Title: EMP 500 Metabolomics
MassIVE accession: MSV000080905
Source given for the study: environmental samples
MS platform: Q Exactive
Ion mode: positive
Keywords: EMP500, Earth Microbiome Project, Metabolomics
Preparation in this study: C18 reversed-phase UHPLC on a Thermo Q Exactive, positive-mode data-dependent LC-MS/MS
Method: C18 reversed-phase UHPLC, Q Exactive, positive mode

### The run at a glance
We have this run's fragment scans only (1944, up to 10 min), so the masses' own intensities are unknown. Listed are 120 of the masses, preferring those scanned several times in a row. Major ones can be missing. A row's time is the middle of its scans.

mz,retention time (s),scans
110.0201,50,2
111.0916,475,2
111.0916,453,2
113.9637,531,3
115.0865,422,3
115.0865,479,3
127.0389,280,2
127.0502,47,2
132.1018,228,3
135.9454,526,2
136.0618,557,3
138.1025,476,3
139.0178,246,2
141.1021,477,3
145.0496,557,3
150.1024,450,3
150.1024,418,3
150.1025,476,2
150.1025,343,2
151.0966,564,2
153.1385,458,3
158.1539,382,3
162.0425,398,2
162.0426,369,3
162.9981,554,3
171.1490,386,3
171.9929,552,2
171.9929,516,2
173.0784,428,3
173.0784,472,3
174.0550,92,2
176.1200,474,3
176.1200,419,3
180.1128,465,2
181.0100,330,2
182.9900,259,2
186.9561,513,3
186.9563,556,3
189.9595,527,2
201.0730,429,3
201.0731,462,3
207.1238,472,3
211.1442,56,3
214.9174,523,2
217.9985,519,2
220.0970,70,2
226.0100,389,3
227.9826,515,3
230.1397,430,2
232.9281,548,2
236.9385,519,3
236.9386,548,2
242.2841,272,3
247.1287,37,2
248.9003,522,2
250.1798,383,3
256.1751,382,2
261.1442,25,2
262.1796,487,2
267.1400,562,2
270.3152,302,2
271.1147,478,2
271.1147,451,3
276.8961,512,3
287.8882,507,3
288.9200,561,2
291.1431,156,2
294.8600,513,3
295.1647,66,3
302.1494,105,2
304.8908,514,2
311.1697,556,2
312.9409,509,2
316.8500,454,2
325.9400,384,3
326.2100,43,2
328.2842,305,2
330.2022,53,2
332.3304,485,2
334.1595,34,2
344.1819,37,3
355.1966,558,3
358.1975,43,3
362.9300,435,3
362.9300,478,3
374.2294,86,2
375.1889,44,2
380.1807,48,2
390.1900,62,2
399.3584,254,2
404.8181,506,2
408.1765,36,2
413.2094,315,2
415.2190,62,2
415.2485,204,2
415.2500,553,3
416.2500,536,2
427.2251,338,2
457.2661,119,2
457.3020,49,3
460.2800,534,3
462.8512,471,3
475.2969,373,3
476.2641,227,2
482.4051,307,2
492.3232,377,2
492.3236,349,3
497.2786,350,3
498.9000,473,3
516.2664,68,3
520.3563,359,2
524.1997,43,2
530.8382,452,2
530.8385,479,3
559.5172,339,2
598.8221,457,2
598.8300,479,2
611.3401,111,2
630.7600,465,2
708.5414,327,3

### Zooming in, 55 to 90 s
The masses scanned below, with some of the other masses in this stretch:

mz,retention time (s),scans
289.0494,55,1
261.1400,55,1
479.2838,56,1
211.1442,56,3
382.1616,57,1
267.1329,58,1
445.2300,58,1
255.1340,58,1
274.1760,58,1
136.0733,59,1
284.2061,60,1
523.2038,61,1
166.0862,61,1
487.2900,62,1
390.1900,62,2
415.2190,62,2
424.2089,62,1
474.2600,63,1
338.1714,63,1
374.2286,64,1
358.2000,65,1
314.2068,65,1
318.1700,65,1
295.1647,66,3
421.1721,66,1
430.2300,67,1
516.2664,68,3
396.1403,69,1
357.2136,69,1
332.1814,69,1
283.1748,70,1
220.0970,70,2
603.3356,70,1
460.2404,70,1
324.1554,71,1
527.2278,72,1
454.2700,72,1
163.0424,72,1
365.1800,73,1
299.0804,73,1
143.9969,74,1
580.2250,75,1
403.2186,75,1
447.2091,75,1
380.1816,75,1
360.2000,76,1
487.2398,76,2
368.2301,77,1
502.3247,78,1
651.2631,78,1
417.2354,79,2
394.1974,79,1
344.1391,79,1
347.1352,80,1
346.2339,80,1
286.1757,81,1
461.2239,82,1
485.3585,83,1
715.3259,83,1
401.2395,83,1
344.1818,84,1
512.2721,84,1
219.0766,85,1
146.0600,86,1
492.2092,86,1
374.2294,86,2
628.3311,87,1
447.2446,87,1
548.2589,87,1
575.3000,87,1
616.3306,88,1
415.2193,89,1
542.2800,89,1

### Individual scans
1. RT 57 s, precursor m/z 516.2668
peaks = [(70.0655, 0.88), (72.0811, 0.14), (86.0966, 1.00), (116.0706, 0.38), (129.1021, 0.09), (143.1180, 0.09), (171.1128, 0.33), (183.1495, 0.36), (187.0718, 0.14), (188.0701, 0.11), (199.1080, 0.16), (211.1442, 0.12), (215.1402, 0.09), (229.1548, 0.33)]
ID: Likely formula C22H37N5O9 ([M+H]+, ion C22H38N5O9+). A better scan would help confirm this. Estimated probability 0.81.
Peak formulas, by exact mass: 70.0655 = C4H8N+; 72.0811 = C4H10N+; 86.0966 = C5H12N+; 116.0706 = C5H10NO2+; 129.1021 = C6H13N2O+; 143.1180 = C7H15N2O+; 171.1128 = C8H15N2O2+; 183.1495 = C10H19N2O+; 187.0718 = C7H11N2O4+; 188.0701 = C11H10NO2+; 199.1080 = C9H15N2O3+; 211.1442 = C11H19N2O2+; 215.1402 = C10H19N2O3+; 229.1548 = C11H21N2O3+

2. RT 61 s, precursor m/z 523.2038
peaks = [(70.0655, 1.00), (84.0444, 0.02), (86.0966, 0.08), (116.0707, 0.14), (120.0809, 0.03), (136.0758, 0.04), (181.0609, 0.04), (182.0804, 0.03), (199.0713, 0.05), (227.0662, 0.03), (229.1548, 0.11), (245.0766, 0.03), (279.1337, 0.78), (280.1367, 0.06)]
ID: Ion formula C23H31N4O10+; adduct and structure open. Estimated probability 0.99.
Peak formulas, by exact mass: 70.0655 = C4H8N+; 86.0966 = C5H12N+; 116.0707 = C5H10NO2+; 136.0758 = C8H10NO+; 199.0713 = C8H11N2O4+; 229.1548 = C11H21N2O3+; 279.1337 = C14H19N2O4+

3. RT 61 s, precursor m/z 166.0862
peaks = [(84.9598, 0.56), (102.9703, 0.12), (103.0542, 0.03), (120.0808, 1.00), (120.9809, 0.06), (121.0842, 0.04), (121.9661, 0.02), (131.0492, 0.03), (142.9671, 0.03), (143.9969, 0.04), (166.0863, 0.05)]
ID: Ion formula C9H12NO2+; adduct and structure open. Possibly formed in the source. Estimated probability 1.00.
Peak formulas, by exact mass: 120.0808 = C8H10N+ loss of CH2O2; 166.0863 = C9H12NO2+ (precursor)

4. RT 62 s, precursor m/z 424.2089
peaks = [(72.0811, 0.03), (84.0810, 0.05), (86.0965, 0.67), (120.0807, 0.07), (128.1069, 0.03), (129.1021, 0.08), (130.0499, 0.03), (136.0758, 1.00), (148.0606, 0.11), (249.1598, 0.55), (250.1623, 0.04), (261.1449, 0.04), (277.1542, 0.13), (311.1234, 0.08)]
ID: Likely formula C20H29N3O7 ([M+H]+, ion C20H30N3O7+). Estimated probability 0.99.
Candidates for C20H29N3O7 [M+H]+, with the chance of each: Ile-Tyr-Glu, CCC(C)C(N)C(=O)NC(Cc1ccc(O)cc1)C(=O)NC(CCC(=O)O)C(=O)O, p=43%; Leu-Tyr-Glu, CC(C)CC(N)C(=O)NC(Cc1ccc(O)cc1)C(=O)NC(CCC(=O)O)C(=O)O, p=7%; not listed, p=50%
Peak formulas, by exact mass: 84.0810 = C5H10N+; 86.0965 = C5H12N+; 120.0807 = C8H10N+; 129.1021 = C6H13N2O+; 136.0758 = C8H10NO+; 148.0606 = C5H10NO4+; 249.1598 = C14H21N2O2+; 277.1542 = C15H21N2O3+; 311.1234 = C14H19N2O6+

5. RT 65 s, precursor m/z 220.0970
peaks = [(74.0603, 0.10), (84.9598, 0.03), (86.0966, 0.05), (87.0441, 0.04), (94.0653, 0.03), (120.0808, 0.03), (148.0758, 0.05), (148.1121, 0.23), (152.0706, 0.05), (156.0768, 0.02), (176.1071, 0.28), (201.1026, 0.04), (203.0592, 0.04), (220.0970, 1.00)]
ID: Ion formula C12H14NO3+; adduct and structure open. Estimated probability 0.98.
Peak formulas, by exact mass: 74.0603 = C3H8NO+; 87.0441 = C4H7O2+; 94.0653 = C6H8N+; 120.0808 = C8H10N+; 148.0758 = C9H10NO+ loss of C3H4O2; 148.1121 = C10H14N+ loss of C2O3; 152.0706 = C8H10NO2+ loss of C4H4O; 176.1071 = C11H14NO+ loss of CO2; 220.0970 = C12H14NO3+ (precursor)

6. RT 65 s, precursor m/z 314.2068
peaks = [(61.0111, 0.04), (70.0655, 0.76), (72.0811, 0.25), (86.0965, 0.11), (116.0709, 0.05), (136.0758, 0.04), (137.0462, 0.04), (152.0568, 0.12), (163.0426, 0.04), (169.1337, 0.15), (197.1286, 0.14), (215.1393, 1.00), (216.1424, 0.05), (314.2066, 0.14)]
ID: Likely formula C15H27N3O4 ([M+H]+, ion C15H28N3O4+). Estimated probability 0.97.
Candidates for C15H27N3O4 [M+H]+, with the chance of each: Val-Pro-Val, CC(C)C(N)C(=O)N1CCCC1C(=O)NC(C(=O)O)C(C)C, p=22%; Pro-Val-Val, CC(C)C(NC(=O)C(NC(=O)C1CCCN1)C(C)C)C(=O)O, p=8%; Val-Val-Pro, CC(C)C(N)C(=O)NC(C(=O)N1CCCC1C(=O)O)C(C)C, p=6%; not listed, p=64%
Peak formulas, by exact mass: 70.0655 = C4H8N+; 72.0811 = C4H10N+; 86.0965 = C5H12N+; 116.0709 = C5H10NO2+; 136.0758 = C8H10NO+; 169.1337 = C9H17N2O+; 197.1286 = C10H17N2O2+; 215.1393 = C10H19N2O3+ loss of C5H9NO; 314.2066 = C15H28N3O4+ (precursor)

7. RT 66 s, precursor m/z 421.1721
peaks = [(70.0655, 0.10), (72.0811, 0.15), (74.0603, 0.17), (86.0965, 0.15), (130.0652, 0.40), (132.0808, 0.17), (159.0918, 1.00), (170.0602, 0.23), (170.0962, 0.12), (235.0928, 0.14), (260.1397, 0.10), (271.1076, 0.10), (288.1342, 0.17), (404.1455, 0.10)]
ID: Tentatively CC(O)C(NC(=O)C(N)Cc1c[nH]c2ccccc12)C(=O)NC(CC(=O)O)C(=O)O or a related isomer (C19H24N4O7, [M+H]+). Estimated probability 0.69.
Peak formulas, by exact mass: 70.0655 = C4H8N+; 72.0811 = C4H10N+; 74.0603 = C3H8NO+; 86.0965 = C5H12N+; 130.0652 = C9H8N+; 132.0808 = C9H10N+; 159.0918 = C10H11N2+; 170.0602 = C11H8NO+; 170.0962 = C12H12N+; 235.0928 = C8H15N2O6+; 260.1397 = C14H18N3O2+; 271.1076 = C15H15N2O3+; 288.1342 = C15H18N3O3+; 404.1455 = C19H22N3O7+ loss of NH3

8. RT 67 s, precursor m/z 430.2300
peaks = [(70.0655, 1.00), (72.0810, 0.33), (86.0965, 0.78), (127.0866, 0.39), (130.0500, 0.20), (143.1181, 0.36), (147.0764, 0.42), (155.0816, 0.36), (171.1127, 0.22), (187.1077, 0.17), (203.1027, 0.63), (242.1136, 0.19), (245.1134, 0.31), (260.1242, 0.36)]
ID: Small ions: 155.0816 C7H11N2O2+, 147.0764 C5H11N2O3+, 143.1181 C7H15N2O+, 130.0500 C5H8NO3+, 127.0866 C6H11N2O+, 86.0965 C5H12N+, 72.0810 C4H10N+, 70.0655 C4H8N+. Possible markers: 86.0965 (leucine or isoleucine immonium), 70.0655 (proline immonium). Tentative formulas, best first: C18H32N5O7+ 0.49.

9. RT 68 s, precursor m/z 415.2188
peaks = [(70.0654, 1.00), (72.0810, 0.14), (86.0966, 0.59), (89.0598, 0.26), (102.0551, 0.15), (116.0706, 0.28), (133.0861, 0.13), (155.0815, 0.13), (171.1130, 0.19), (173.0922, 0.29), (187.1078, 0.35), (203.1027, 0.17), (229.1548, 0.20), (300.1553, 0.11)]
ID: Likely formula C18H30N4O7 ([M+H]+, ion C18H31N4O7+). Estimated probability 0.94.
Peak formulas, by exact mass: 70.0654 = C4H8N+; 72.0810 = C4H10N+; 86.0966 = C5H12N+; 89.0598 = C4H9O2+; 102.0551 = C4H8NO2+; 116.0706 = C5H10NO2+; 133.0861 = C6H13O3+; 155.0815 = C7H11N2O2+; 171.1130 = C8H15N2O2+; 173.0922 = C7H13N2O3+; 187.1078 = C8H15N2O3+; 203.1027 = C8H15N2O4+; 229.1548 = C11H21N2O3+; 300.1553 = C13H22N3O5+

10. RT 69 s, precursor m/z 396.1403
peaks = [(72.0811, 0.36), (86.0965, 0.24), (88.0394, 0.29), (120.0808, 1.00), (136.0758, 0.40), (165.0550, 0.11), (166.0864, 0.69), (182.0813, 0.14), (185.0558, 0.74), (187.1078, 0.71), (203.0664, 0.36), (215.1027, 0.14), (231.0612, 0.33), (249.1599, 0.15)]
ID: Tentatively Asp-Asp-Phe, NC(CC(=O)O)C(=O)NC(CC(=O)O)C(=O)NC(Cc1ccccc1)C(=O)O or a related isomer (C17H21N3O8, [M+H]+). Estimated probability 0.62. Class: Polypeptides.
Peak formulas, by exact mass: 72.0811 = C4H10N+; 86.0965 = C5H12N+; 88.0394 = C3H6NO2+; 120.0808 = C8H10N+; 136.0758 = C8H10NO+; 165.0550 = C9H9O3+; 166.0864 = C9H12NO2+; 182.0813 = C9H12NO3+; 185.0558 = C7H9N2O4+; 187.1078 = C8H15N2O3+; 203.0664 = C7H11N2O5+; 215.1027 = C9H15N2O4+; 231.0612 = C8H11N2O6+; 249.1599 = C14H21N2O2+

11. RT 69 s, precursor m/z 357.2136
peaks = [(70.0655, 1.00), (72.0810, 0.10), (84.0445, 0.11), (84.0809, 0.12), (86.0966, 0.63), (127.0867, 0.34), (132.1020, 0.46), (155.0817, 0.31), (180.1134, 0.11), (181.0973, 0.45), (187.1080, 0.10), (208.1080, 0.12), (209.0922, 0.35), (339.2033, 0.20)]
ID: Ion formula probably C16H29N4O5+. This ion alone may not settle the call. Estimated probability 0.77.
Peak formulas, by exact mass: 70.0655 = C4H8N+; 72.0810 = C4H10N+; 84.0445 = C4H6NO+; 84.0809 = C5H10N+; 86.0966 = C5H12N+; 127.0867 = C6H11N2O+; 132.1020 = C6H14NO2+; 155.0817 = C7H11N2O2+; 180.1134 = C9H14N3O+; 181.0973 = C9H13N2O2+; 187.1080 = C8H15N2O3+; 208.1080 = C10H14N3O2+; 209.0922 = C10H13N2O3+; 339.2033 = C16H27N4O4+ loss of H2O

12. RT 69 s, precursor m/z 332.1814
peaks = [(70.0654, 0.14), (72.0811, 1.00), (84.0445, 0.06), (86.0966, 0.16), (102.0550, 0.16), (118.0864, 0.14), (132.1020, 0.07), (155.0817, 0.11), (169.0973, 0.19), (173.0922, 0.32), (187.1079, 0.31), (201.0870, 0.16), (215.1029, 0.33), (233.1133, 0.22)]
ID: Likely formula C14H25N3O6 ([M+H]+, ion C14H26N3O6+). Estimated probability 1.00.
Peak formulas, by exact mass: 70.0654 = C4H8N+; 72.0811 = C4H10N+; 84.0445 = C4H6NO+; 86.0966 = C5H12N+; 102.0550 = C4H8NO2+; 118.0864 = C5H12NO2+; 132.1020 = C6H14NO2+; 155.0817 = C7H11N2O2+; 169.0973 = C8H13N2O2+; 173.0922 = C7H13N2O3+; 187.1079 = C8H15N2O3+; 201.0870 = C8H13N2O4+; 215.1029 = C9H15N2O4+; 233.1133 = C9H17N2O5+ loss of C5H9NO

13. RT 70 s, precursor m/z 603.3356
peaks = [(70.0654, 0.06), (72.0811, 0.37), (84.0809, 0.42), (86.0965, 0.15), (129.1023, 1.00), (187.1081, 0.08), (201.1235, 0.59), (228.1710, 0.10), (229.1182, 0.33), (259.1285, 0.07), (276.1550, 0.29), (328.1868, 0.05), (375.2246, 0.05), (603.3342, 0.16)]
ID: Small ions: 129.1023 C6H13N2O+, 86.0965 C5H12N+, 84.0809 C5H10N+, 72.0811 C4H10N+, 70.0654 C4H8N+. Possible markers: 86.0965 (leucine or isoleucine immonium), 84.0809 (lysine or pipecolate immonium). Tentative formulas, best first: C26H47N6O10+ 0.15.

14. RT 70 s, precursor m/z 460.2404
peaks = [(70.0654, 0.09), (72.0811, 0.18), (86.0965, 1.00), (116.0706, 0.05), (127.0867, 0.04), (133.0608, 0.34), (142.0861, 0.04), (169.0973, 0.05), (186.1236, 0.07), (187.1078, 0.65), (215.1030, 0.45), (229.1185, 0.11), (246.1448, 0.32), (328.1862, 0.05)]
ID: Likely formula C19H33N5O8 ([M+H]+, ion C19H34N5O8+). Estimated probability 1.00.
Peak formulas, by exact mass: 70.0654 = C4H8N+; 72.0811 = C4H10N+; 86.0965 = C5H12N+; 116.0706 = C5H10NO2+; 127.0867 = C6H11N2O+; 133.0608 = C4H9N2O3+; 169.0973 = C8H13N2O2+; 186.1236 = C8H16N3O2+; 187.1078 = C8H15N2O3+; 215.1030 = C9H15N2O4+; 229.1185 = C10H17N2O4+; 246.1448 = C10H20N3O4+; 328.1862 = C15H26N3O5+

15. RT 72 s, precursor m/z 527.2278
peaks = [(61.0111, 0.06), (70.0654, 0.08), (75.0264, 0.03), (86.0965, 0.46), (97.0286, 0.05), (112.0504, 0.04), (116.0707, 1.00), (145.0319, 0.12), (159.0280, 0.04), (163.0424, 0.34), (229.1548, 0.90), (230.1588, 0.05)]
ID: Small ions: 116.0707 C5H10NO2+, 97.0286 C5H5O2+, 86.0965 C5H12N+, 70.0654 C4H8N+. Possible markers: 86.0965 (leucine or isoleucine immonium).

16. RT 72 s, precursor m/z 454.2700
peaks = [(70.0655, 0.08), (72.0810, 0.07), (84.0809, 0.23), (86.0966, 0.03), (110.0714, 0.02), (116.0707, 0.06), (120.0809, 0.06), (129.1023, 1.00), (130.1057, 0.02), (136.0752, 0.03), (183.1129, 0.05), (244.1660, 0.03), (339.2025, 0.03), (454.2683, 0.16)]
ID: Tentative formulas, best first: C26H36N3O4+ 0.79. If right, neutral C26H35N3O4, [M+H]+. Assuming C26H36N3O4+: fragments: 183.1129 C9H15N2O2+, 129.1023 C6H13N2O+, 120.0809 C8H10N+, 116.0707 C5H10NO2+, 84.0809 C5H10N+, 72.0810 C4H10N+, 70.0655 C4H8N+.

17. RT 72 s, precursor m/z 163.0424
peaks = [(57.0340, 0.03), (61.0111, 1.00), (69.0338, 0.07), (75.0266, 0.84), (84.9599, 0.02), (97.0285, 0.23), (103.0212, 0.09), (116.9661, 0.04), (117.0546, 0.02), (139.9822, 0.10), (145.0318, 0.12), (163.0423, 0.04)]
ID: Ion formula probably C6H11O3S+. Estimated probability 0.70.
Peak formulas, by exact mass: 61.0111 = C2H5S+; 69.0338 = C4H5O+ loss of C2H6O2S; 75.0266 = C3H7S+ loss of C3H4O3; 97.0285 = C5H5O2+; 103.0212 = C4H7OS+ loss of C2H4O2; 145.0318 = C6H9O2S+ loss of H2O; 163.0423 = C6H11O3S+ (precursor)

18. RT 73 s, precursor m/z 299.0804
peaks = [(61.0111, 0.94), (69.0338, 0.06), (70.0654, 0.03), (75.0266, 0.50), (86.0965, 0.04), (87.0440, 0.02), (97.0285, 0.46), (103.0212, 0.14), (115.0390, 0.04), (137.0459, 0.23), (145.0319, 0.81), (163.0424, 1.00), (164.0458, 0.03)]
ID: [M+H]+, C11H14N4O4S, c1nc2c(=O)nc[nH]c2n1C1OC(CSC)C(O)C1O, 5'-Methylthioinosine [level 2].
Peak formulas, by exact mass: 61.0111 = C2H5S+; 69.0338 = C4H5O+; 75.0266 = C3H7S+; 97.0285 = C5H5O2+; 103.0212 = C4H7OS+; 115.0390 = C5H7O3+; 137.0459 = C5H5N4O+ (*n1cnc2c(=O)nc[nH]c21); 145.0319 = C6H9O2S+; 163.0424 = C6H11O3S+ (*C1OC(CSC)C(O)C1O)

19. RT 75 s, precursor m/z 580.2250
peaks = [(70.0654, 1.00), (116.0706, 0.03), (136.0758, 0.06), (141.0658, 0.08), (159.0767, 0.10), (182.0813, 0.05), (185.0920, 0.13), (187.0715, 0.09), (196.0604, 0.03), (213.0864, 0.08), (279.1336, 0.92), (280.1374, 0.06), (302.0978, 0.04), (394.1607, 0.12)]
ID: Likely formula C25H33N5O11 ([M+H]+, ion C25H34N5O11+). Estimated probability 0.98.
Candidates for C25H33N5O11 [M+H]+, with the chance of each: NCC(=O)NC(CCC(=O)O)C(=O)NC(CC(=O)O)C(=O)N1CCCC1C(=O)NC(Cc1ccc(O)cc1)C(=O)O (in silico), p=21%; not listed, p=79%
Peak formulas, by exact mass: 70.0654 = C4H8N+; 136.0758 = C8H10NO+; 141.0658 = C6H9N2O2+; 159.0767 = C6H11N2O3+; 182.0813 = C9H12NO3+; 185.0920 = C8H13N2O3+; 187.0715 = C7H11N2O4+; 213.0864 = C9H13N2O4+; 279.1336 = C14H19N2O4+; 394.1607 = C18H24N3O7+

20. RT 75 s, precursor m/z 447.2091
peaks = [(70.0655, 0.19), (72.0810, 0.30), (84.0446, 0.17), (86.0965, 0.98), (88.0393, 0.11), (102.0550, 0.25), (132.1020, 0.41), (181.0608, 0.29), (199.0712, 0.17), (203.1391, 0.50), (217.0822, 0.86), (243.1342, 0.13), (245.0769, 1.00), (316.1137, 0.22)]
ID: Likely formula C18H30N4O9 ([M+H]+, ion C18H31N4O9+). Estimated probability 0.98. Class: Polypeptides.
Peak formulas, by exact mass: 70.0655 = C4H8N+; 72.0810 = C4H10N+; 84.0446 = C4H6NO+; 86.0965 = C5H12N+; 88.0393 = C3H6NO2+; 102.0550 = C4H8NO2+; 132.1020 = C6H14NO2+; 181.0608 = C8H9N2O3+; 199.0712 = C8H11N2O4+; 203.1391 = C9H19N2O3+; 217.0822 = C8H13N2O5+; 243.1342 = C11H19N2O4+; 245.0769 = C9H13N2O6+; 316.1137 = C12H18N3O7+

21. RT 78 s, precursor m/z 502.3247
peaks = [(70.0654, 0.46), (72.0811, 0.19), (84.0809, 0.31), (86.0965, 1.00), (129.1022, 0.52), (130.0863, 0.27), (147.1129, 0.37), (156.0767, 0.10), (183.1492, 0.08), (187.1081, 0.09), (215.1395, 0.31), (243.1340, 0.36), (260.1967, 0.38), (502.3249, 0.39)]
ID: Likely formula C23H43N5O7 ([M+H]+, ion C23H44N5O7+). Estimated probability 0.97.
Peak formulas, by exact mass: 70.0654 = C4H8N+; 72.0811 = C4H10N+; 84.0809 = C5H10N+; 86.0965 = C5H12N+; 129.1022 = C6H13N2O+; 130.0863 = C6H12NO2+; 147.1129 = C6H15N2O2+; 156.0767 = C6H10N3O2+; 183.1492 = C10H19N2O+; 187.1081 = C8H15N2O3+; 215.1395 = C10H19N2O3+; 243.1340 = C11H19N2O4+; 260.1967 = C12H26N3O3+; 502.3249 = C23H44N5O7+ (precursor)

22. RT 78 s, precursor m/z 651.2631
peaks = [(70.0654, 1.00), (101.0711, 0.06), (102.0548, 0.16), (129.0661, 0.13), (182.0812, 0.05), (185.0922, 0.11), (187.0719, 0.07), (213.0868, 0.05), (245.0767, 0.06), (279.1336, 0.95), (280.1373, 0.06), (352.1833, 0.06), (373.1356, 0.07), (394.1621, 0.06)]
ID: Small ions: 129.0661 C5H9N2O2+, 102.0548 C4H8NO2+, 101.0711 C4H9N2O+, 70.0654 C4H8N+. Possible markers: 70.0654 (proline immonium).

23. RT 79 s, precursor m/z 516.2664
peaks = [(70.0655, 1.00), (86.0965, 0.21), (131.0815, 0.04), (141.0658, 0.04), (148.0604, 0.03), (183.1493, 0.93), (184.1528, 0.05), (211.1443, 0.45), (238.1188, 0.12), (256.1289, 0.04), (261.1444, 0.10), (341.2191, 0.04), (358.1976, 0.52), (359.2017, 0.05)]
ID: Likely formula C22H37N5O9 ([M+H]+, ion C22H38N5O9+). Estimated probability 1.00.
Peak formulas, by exact mass: 70.0655 = C4H8N+; 86.0965 = C5H12N+; 131.0815 = C5H11N2O2+; 183.1493 = C10H19N2O+; 211.1443 = C11H19N2O2+; 238.1188 = C11H16N3O3+; 256.1289 = C11H18N3O4+; 261.1444 = C11H21N2O5+; 341.2191 = C16H29N4O4+; 358.1976 = C16H28N3O6+

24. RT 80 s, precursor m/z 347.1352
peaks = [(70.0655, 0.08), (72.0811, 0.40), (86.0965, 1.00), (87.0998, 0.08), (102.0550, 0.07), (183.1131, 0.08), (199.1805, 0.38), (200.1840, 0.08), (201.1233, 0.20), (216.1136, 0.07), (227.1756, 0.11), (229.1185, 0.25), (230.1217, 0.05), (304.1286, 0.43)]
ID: Mass differences fit HNCO to 304.1286. Tentative formulas, best first: C16H19N4O5+ 0.52. If right, neutral C16H18N4O5, [M+H]+. Assuming C16H19N4O5+: fragments: 304.1286 C15H18N3O4+, 216.1136 C12H14N3O+, 183.1131 C9H15N2O2+, 102.0550 C4H8NO2+, 86.0965 C5H12N+, 72.0811 C4H10N+, 70.0655 C4H8N+.

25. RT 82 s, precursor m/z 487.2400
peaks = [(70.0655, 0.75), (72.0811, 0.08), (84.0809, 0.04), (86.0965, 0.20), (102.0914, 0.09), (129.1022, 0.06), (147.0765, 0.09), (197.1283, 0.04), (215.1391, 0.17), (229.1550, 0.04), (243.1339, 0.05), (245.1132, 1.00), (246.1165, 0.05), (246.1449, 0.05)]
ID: Ion formula C21H35N4O9+; adduct and structure open. Estimated probability 1.00.
Peak formulas, by exact mass: 70.0655 = C4H8N+; 72.0811 = C4H10N+; 84.0809 = C5H10N+; 86.0965 = C5H12N+; 102.0914 = C5H12NO+; 129.1022 = C6H13N2O+; 147.0765 = C5H11N2O3+; 197.1283 = C10H17N2O2+; 215.1391 = C10H19N2O3+; 243.1339 = C11H19N2O4+; 245.1132 = C10H17N2O5+; 246.1449 = C10H20N3O4+

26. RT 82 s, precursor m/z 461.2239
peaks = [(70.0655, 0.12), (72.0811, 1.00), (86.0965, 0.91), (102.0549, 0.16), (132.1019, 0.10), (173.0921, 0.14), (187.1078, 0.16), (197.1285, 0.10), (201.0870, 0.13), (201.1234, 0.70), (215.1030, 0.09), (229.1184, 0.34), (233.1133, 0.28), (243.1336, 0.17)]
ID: Likely formula C19H32N4O9 ([M+H]+, ion C19H33N4O9+). Estimated probability 0.98.
Peak formulas, by exact mass: 70.0655 = C4H8N+; 72.0811 = C4H10N+; 86.0965 = C5H12N+; 102.0549 = C4H8NO2+; 132.1019 = C6H14NO2+; 173.0921 = C7H13N2O3+; 187.1078 = C8H15N2O3+; 197.1285 = C10H17N2O2+; 201.0870 = C8H13N2O4+; 201.1234 = C9H17N2O3+; 215.1030 = C9H15N2O4+; 229.1184 = C10H17N2O4+; 233.1133 = C9H17N2O5+; 243.1336 = C11H19N2O4+

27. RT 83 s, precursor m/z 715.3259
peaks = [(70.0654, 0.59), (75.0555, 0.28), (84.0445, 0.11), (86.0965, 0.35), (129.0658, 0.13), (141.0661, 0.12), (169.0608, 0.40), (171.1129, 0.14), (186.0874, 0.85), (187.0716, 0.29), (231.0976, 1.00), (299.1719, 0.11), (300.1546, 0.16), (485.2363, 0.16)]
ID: Small ions: 171.1129 C8H15N2O2+, 169.0608 C7H9N2O3+, 141.0661 C6H9N2O2+, 129.0658 C5H9N2O2+, 86.0965 C5H12N+, 84.0445 C4H6NO+, 75.0555 C2H7N2O+, 70.0654 C4H8N+. Possible markers: 86.0965 (leucine or isoleucine immonium), 70.0654 (proline immonium).

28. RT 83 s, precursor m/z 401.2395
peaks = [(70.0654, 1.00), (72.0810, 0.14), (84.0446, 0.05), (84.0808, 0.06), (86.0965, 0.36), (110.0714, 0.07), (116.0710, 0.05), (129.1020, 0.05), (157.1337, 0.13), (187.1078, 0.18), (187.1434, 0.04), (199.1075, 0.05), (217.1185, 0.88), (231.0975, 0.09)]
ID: Likely formula C18H32N4O6 ([M+H]+, ion C18H33N4O6+). Estimated probability 0.93.
Peak formulas, by exact mass: 70.0654 = C4H8N+; 72.0810 = C4H10N+; 84.0446 = C4H6NO+; 84.0808 = C5H10N+; 86.0965 = C5H12N+; 110.0714 = C5H8N3+; 116.0710 = C5H10NO2+; 129.1020 = C6H13N2O+; 157.1337 = C8H17N2O+; 187.1078 = C8H15N2O3+; 187.1434 = C9H19N2O2+; 199.1075 = C9H15N2O3+; 217.1185 = C9H17N2O4+; 231.0975 = C9H15N2O5+

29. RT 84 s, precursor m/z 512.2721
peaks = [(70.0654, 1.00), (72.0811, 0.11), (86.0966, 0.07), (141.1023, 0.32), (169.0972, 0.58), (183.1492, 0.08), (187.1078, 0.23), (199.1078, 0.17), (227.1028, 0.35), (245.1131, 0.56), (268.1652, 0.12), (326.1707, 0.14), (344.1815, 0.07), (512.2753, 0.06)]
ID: Likely formula C23H37N5O8 ([M+H]+, ion C23H38N5O8+). Estimated probability 1.00.
Candidates for C23H37N5O8 [M+H]+, with the chance of each: CC(N)C(=O)N1CCCC1C(=O)NC(C(=O)N1CCCC1C(=O)NC(CCC(=O)O)C(=O)O)C(C)C (in silico), p=15%; not listed, p=85%
Peak formulas, by exact mass: 70.0654 = C4H8N+; 72.0811 = C4H10N+; 86.0966 = C5H12N+; 141.1023 = C7H13N2O+; 169.0972 = C8H13N2O2+; 183.1492 = C10H19N2O+; 187.1078 = C8H15N2O3+; 199.1078 = C9H15N2O3+; 227.1028 = C10H15N2O4+; 245.1131 = C10H17N2O5+; 268.1652 = C13H22N3O3+; 326.1707 = C15H24N3O5+; 344.1815 = C15H26N3O6+; 512.2753 = C23H38N5O8+ (precursor)

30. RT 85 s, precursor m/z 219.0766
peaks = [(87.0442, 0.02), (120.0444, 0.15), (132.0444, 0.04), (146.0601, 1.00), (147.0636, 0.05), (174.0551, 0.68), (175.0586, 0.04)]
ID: Likely formula C11H10N2O3 ([M+H]+, ion C11H11N2O3+). Estimated probability 0.72.
Peak formulas, by exact mass: 120.0444 = C7H6NO+ loss of C4H5NO2; 132.0444 = C8H6NO+ loss of C3H5NO2; 146.0601 = C9H8NO+ loss of C2H3NO2; 174.0551 = C10H8NO2+ loss of CH3NO

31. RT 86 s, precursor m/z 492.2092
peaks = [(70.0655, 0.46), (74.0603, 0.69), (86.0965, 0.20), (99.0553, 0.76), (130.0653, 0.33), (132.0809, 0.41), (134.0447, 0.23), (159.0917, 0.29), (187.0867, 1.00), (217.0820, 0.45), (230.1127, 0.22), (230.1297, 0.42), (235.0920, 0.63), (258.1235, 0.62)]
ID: Likely formula C22H29N5O8 ([M+H]+, ion C22H30N5O8+). Estimated probability 0.99.
Candidates for C22H29N5O8 [M+H]+, with the chance of each: CC(N)C(=O)NC(Cc1c[nH]c2ccccc12)C(=O)NC(C(=O)NC(CC(=O)O)C(=O)O)C(C)O (in silico), p=16%; not listed, p=84%
Peak formulas, by exact mass: 70.0655 = C4H8N+; 74.0603 = C3H8NO+; 86.0965 = C5H12N+; 99.0553 = C4H7N2O+; 130.0653 = C9H8N+; 132.0809 = C9H10N+; 134.0447 = C4H8NO4+; 159.0917 = C10H11N2+; 187.0867 = C11H11N2O+; 217.0820 = C8H13N2O5+; 230.1127 = C9H16N3O4+; 230.1297 = C13H16N3O+; 235.0920 = C8H15N2O6+; 258.1235 = C14H16N3O2+

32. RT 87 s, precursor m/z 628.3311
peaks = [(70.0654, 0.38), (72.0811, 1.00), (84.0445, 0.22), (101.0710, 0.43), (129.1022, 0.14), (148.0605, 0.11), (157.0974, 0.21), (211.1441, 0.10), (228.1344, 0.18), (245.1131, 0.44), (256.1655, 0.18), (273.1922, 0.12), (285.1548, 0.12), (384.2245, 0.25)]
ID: Small ions: 157.0974 C7H13N2O2+, 129.1022 C6H13N2O+, 101.0710 C4H9N2O+, 84.0445 C4H6NO+, 72.0811 C4H10N+, 70.0654 C4H8N+. Possible markers: 84.0445 (glutamate or glutamine fragment), 70.0654 (proline immonium).

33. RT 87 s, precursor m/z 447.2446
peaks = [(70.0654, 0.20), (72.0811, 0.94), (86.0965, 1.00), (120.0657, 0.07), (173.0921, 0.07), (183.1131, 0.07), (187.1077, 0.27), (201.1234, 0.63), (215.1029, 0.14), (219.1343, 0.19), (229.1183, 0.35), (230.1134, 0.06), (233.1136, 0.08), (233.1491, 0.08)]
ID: Likely formula C19H34N4O8 ([M+H]+, ion C19H35N4O8+). Estimated probability 0.95. Class: Polypeptides.
Candidates for C19H34N4O8 [M+H]+, with the chance of each: CCC(C)C(NC(=O)C(CCC(=O)O)NC(=O)C(N)C(C)C)C(=O)NC(CO)C(=O)O (in silico), p=16%; not listed, p=84%
Peak formulas, by exact mass: 70.0654 = C4H8N+; 72.0811 = C4H10N+; 86.0965 = C5H12N+; 120.0657 = C4H10NO3+; 173.0921 = C7H13N2O3+; 183.1131 = C9H15N2O2+; 187.1077 = C8H15N2O3+; 201.1234 = C9H17N2O3+; 215.1029 = C9H15N2O4+; 219.1343 = C9H19N2O4+; 229.1183 = C10H17N2O4+; 230.1134 = C9H16N3O4+; 233.1136 = C9H17N2O5+; 233.1491 = C10H21N2O4+

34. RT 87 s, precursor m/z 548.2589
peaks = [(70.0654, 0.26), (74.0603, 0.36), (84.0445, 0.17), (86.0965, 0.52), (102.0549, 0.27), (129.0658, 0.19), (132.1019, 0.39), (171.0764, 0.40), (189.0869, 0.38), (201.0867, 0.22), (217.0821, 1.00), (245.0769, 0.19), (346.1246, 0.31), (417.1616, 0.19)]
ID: Small ions: 171.0764 C7H11N2O3+, 132.1019 C6H14NO2+, 129.0658 C5H9N2O2+, 102.0549 C4H8NO2+, 86.0965 C5H12N+, 84.0445 C4H6NO+, 74.0603 C3H8NO+, 70.0654 C4H8N+. Possible markers: 86.0965 (leucine or isoleucine immonium), 84.0445 (glutamate or glutamine fragment), 70.0654 (proline immonium).

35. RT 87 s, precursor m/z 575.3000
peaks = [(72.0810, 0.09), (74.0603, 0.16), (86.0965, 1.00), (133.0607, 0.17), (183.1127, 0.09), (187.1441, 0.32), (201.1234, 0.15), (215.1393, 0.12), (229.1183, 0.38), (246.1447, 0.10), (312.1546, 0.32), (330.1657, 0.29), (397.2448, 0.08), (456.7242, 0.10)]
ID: Likely formula C24H42N6O10 ([M+H]+, ion C24H43N6O10+). Estimated probability 0.99.
Peak formulas, by exact mass: 72.0810 = C4H10N+; 74.0603 = C3H8NO+; 86.0965 = C5H12N+; 133.0607 = C4H9N2O3+; 183.1127 = C9H15N2O2+; 187.1441 = C9H19N2O2+; 201.1234 = C9H17N2O3+; 215.1393 = C10H19N2O3+; 229.1183 = C10H17N2O4+; 246.1447 = C10H20N3O4+; 312.1546 = C14H22N3O5+; 330.1657 = C14H24N3O6+

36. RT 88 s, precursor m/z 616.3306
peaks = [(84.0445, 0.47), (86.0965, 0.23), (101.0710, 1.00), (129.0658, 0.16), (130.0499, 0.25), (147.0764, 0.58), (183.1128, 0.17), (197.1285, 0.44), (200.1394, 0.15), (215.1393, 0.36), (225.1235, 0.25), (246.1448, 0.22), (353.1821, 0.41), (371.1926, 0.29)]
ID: Ion formula C26H46N7O10+; adduct and structure open. This ion alone may not settle the call. Estimated probability 0.92.
Peak formulas, by exact mass: 84.0445 = C4H6NO+; 86.0965 = C5H12N+; 101.0710 = C4H9N2O+; 129.0658 = C5H9N2O2+; 130.0499 = C5H8NO3+; 147.0764 = C5H11N2O3+; 183.1128 = C9H15N2O2+; 197.1285 = C10H17N2O2+; 200.1394 = C9H18N3O2+; 215.1393 = C10H19N2O3+; 225.1235 = C11H17N2O3+; 246.1448 = C10H20N3O4+

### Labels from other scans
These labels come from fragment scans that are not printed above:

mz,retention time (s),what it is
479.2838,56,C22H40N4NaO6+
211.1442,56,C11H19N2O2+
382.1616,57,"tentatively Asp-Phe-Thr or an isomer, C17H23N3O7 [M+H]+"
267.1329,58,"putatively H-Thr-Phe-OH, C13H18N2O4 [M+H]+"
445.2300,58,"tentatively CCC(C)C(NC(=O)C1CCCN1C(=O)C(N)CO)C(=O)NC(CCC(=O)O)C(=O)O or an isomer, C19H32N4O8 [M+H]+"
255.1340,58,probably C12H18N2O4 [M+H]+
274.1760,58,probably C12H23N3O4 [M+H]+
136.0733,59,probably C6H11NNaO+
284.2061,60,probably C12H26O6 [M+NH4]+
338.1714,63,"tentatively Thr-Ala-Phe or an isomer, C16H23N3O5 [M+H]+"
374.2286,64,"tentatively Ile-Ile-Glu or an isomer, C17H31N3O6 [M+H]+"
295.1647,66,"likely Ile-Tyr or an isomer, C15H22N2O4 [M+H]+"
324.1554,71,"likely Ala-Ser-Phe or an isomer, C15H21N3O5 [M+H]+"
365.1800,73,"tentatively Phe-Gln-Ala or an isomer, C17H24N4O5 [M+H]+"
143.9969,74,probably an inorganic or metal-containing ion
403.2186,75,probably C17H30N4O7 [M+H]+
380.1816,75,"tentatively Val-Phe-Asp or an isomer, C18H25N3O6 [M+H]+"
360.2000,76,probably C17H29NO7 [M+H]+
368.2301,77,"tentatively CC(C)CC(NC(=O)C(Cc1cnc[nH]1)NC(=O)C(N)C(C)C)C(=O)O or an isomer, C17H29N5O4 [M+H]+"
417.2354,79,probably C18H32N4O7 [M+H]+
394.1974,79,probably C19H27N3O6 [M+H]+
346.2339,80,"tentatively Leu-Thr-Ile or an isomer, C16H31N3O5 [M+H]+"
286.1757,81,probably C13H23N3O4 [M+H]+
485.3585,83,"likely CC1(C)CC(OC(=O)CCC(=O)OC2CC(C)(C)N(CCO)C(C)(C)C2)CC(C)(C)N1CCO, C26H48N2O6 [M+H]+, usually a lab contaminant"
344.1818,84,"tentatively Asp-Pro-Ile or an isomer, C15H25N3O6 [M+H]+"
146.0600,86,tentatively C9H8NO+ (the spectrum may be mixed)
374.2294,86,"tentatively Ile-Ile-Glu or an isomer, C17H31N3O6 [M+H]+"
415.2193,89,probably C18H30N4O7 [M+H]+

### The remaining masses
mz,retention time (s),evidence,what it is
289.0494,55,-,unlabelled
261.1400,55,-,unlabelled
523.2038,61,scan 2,C23H31N4O10+
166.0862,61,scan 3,C9H12NO2+
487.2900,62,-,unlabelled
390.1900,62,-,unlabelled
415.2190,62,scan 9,probably C18H30N4O7 [M+H]+
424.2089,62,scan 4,probably C20H29N3O7 [M+H]+
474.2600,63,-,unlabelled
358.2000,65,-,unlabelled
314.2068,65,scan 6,probably C15H27N3O4 [M+H]+
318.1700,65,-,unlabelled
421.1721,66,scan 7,"tentatively CC(O)C(NC(=O)C(N)Cc1c[nH]c2ccccc12)C(=O)NC(CC(=O)O)C(=O)O or an isomer, C19H24N4O7 [M+H]+"
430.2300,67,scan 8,unlabelled
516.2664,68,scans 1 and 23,probably C22H37N5O9 [M+H]+
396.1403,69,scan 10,"tentatively Asp-Asp-Phe or an isomer, C17H21N3O8 [M+H]+"
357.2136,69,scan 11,tentatively C16H29N4O5+
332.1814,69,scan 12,probably C14H25N3O6 [M+H]+
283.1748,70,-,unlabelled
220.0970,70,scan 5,C12H14NO3+
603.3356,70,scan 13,unlabelled
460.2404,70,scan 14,probably C19H33N5O8 [M+H]+
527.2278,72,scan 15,unlabelled
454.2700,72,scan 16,unlabelled
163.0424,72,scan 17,tentatively C6H11O3S+
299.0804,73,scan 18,"putatively 5'-Methylthioinosine, C11H14N4O4S [M+H]+"
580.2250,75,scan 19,probably C25H33N5O11 [M+H]+
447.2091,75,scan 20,probably C18H30N4O9 [M+H]+
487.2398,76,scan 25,C21H35N4O9+
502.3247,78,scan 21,probably C23H43N5O7 [M+H]+
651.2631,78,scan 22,unlabelled
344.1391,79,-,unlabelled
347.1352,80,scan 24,unlabelled
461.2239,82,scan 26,probably C19H32N4O9 [M+H]+
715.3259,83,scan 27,unlabelled
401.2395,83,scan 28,probably C18H32N4O6 [M+H]+
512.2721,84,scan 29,probably C23H37N5O8 [M+H]+
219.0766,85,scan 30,probably C11H10N2O3 [M+H]+
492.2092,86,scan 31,probably C22H29N5O8 [M+H]+
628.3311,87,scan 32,unlabelled
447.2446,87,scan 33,probably C19H34N4O8 [M+H]+
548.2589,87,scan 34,unlabelled
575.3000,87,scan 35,probably C24H42N6O10 [M+H]+
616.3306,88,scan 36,probably C26H46N7O10+
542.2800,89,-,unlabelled